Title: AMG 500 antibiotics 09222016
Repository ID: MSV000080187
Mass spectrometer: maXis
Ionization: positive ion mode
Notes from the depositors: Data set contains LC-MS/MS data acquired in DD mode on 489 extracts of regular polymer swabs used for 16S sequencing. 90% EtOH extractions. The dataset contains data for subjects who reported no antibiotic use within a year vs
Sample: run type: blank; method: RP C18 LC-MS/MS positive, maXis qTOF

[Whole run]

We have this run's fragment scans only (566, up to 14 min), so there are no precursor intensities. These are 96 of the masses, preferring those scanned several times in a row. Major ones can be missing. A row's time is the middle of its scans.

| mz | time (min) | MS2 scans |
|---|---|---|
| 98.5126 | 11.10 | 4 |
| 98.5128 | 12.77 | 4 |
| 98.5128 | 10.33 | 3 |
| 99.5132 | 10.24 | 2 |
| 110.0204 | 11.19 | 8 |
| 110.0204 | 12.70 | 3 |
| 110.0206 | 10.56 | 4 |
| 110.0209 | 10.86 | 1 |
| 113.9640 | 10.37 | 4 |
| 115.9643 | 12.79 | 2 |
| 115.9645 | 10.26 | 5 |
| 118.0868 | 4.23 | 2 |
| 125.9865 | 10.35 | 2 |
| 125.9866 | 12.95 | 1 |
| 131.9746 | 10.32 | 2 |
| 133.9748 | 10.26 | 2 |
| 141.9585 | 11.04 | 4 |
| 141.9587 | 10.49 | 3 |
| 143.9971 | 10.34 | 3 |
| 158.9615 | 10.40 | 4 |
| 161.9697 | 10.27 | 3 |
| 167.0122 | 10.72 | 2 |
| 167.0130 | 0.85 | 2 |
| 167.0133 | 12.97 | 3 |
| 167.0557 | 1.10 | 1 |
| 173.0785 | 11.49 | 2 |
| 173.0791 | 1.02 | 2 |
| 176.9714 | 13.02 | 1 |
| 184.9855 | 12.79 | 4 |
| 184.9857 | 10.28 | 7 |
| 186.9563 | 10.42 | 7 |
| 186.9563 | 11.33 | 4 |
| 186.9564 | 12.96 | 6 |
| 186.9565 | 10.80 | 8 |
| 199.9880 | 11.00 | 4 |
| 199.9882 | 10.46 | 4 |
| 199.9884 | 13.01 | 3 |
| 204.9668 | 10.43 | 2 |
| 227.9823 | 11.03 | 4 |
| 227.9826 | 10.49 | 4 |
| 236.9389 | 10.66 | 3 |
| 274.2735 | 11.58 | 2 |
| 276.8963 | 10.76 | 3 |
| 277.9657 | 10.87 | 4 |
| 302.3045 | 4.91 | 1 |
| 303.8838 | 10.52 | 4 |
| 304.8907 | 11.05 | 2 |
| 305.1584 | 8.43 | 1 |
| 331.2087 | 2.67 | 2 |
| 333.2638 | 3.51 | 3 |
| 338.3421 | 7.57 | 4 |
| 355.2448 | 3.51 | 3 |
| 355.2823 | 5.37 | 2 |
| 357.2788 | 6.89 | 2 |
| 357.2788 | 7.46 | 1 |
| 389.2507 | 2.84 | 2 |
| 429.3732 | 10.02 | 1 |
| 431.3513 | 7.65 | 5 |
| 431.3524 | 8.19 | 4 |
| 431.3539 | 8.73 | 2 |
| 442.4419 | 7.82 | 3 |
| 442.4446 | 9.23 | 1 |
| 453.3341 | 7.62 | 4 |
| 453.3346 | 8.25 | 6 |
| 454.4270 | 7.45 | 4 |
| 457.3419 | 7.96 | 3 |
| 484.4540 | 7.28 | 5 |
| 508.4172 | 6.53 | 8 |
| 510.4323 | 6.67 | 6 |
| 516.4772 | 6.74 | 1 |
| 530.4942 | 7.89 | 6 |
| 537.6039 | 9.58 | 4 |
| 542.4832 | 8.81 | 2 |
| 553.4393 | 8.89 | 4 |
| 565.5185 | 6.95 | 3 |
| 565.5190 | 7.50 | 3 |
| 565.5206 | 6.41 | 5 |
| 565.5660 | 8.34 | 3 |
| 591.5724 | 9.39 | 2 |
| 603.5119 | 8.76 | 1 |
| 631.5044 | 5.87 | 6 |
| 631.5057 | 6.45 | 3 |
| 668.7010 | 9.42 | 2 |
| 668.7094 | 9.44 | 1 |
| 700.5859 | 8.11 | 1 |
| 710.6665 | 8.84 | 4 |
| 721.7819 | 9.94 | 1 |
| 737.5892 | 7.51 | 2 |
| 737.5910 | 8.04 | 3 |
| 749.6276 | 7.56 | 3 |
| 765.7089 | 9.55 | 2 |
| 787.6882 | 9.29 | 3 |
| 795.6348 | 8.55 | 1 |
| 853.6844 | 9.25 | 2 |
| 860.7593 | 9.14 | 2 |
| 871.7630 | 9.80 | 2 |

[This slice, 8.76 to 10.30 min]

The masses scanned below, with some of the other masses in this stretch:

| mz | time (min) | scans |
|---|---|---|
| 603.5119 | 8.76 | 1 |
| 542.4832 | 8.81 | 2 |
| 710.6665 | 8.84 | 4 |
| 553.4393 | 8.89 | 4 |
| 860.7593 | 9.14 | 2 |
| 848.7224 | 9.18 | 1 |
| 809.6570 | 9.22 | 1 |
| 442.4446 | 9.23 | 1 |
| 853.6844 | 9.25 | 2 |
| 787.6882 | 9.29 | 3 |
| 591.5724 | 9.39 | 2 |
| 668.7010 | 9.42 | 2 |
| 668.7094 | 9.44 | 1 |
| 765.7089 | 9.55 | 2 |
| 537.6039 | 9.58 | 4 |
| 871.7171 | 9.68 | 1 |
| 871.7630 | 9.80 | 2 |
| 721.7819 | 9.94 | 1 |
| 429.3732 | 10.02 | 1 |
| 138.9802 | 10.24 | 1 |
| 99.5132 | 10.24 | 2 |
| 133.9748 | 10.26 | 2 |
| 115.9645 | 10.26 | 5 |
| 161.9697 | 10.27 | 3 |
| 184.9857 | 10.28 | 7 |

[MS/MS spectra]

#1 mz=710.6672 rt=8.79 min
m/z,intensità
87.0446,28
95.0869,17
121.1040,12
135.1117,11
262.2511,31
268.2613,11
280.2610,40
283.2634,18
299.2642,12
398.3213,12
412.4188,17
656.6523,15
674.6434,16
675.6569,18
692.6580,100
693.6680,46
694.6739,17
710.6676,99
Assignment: Mass differences fit H2O to 692.6580, 2 H2O to 674.6434. Tentative composition C44H88NO5+. A better scan would help confirm this.

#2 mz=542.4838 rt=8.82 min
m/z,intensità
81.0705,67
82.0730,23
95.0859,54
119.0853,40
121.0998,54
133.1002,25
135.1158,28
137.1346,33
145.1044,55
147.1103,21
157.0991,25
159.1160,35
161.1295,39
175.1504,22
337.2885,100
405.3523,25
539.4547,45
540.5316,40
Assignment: No annotation.

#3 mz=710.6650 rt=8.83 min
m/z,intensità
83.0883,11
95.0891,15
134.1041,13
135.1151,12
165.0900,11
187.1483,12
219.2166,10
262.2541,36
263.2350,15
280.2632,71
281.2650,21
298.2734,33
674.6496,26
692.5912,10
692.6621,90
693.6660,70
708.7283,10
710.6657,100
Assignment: Peaks explained: 280.2632 C18H34NO+, 262.2541 C18H32N+. Tentative composition C44H88NO5+.

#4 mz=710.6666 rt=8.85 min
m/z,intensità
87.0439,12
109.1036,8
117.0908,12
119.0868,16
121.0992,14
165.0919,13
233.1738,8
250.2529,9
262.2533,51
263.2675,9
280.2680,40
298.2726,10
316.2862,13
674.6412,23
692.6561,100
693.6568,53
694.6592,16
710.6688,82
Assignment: Mass differences fit H2O to 692.6561. Fragment formulas: 692.6561 C44H86NO4+, 262.2533 C18H32N+. Likely formula C44H87NO5 ([M+H]+, ion C44H88NO5+).

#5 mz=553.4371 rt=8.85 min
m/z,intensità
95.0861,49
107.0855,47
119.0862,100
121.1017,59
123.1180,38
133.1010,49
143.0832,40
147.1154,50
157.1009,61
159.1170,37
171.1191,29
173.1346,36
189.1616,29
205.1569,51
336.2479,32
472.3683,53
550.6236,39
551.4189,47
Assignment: Unassigned.

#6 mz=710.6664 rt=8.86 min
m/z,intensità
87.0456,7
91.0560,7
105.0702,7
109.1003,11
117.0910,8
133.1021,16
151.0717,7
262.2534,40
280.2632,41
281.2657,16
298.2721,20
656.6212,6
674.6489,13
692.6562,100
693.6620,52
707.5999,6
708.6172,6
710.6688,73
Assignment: Mass differences fit H2O to 692.6562. Fragment formulas: 692.6562 C44H86NO4+, 280.2632 C18H34NO+. Likely formula C44H87NO5 ([M+H]+, ion C44H88NO5+).

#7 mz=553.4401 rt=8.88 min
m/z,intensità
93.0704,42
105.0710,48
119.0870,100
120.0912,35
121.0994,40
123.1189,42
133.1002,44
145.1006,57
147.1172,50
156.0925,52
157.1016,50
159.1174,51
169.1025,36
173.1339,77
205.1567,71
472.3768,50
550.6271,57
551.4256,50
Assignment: Unknown.

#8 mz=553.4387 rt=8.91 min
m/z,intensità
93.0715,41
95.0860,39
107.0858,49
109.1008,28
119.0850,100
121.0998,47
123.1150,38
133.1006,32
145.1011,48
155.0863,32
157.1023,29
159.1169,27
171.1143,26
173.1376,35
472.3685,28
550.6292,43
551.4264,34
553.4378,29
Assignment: No confident match or formula.

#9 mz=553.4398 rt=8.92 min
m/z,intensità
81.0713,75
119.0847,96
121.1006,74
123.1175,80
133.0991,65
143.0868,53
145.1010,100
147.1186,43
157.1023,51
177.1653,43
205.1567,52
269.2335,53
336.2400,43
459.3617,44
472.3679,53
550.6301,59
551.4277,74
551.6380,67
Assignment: Tentative composition C40H57O+.

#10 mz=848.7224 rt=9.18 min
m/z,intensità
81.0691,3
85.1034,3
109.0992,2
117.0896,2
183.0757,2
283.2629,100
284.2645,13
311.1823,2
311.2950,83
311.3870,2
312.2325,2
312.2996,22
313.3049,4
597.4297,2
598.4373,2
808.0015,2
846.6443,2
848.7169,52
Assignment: Fragment formulas: 311.2950 C20H39O2+, 283.2629 C18H35O2+. [M+NH4]+ of C48H94O10; a weak lead is CCCCCCCCCCCCCCCCCC(=O)OCCOCCOCCOCCOCCOCCOCCOC(=O)CCCCCCCCCCCCCCC or something close to it.
Ranked candidates for C48H94O10 [M+NH4]+: CCCCCCCCCCCCCCCCCC(=O)OCCOCCOCCOCCOCCOCCOCCOC(=O)CCCCCCCCCCCCCCC 43%; other 57%

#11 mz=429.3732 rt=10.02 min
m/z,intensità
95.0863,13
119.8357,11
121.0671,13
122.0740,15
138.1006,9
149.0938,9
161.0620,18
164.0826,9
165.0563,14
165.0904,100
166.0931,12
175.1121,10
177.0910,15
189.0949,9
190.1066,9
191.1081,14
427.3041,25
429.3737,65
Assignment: Assigned product ions: 177.0910 C11H13O2+, 165.0904 C10H13O2+. Ion formula C29H49O2+; adduct and structure open.

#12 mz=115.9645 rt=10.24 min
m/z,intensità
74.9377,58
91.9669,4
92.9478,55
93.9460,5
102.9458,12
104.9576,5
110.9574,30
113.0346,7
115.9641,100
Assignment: Likely inorganic or metal-containing ion.

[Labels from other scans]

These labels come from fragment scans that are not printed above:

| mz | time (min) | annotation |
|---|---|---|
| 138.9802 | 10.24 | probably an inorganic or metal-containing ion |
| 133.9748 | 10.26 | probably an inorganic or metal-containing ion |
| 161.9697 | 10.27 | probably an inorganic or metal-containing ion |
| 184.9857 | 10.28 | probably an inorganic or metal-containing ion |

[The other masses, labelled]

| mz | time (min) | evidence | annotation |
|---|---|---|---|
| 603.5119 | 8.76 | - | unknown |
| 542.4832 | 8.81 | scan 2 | unknown |
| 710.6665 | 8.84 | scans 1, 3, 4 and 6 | probably C44H87NO5 [M+H]+ |
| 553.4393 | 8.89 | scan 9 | tentatively C40H57O+ |
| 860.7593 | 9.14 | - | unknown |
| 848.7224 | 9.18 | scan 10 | tentatively CCCCCCCCCCCCCCCCCC(=O)OCCOCCOCCOCCOCCOCCOCCOC(=O)CCCCCCCCCCCCCCC or an isomer, C48H94O10 [M+NH4]+, usually a lab contaminant |
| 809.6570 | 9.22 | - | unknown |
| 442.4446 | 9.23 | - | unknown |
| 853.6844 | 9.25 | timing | probably [M+Na]+ of the molecule that gives 848.7224 (C48H94O10), usually a lab contaminant |
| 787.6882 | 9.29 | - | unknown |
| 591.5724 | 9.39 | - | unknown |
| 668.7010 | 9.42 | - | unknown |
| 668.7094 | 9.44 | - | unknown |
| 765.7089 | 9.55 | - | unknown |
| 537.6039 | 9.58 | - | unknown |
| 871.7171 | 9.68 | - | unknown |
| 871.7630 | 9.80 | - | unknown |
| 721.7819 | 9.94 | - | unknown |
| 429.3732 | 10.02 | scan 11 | C29H49O2+ |
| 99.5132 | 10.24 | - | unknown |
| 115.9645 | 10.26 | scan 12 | probably an inorganic or metal-containing ion |

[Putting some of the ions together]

- At 9.18 min, 2 masses probably come from one molecule, tentatively CCCCCCCCCCCCCCCCCC(=O)OCCOCCOCCOCCOCCOCCOCCOC(=O)CCCCCCCCCCCCCCC or an isomer (C48H94O10), usually a lab contaminant: 848.7224 [M+NH4]+ and 853.6844 [M+Na]+.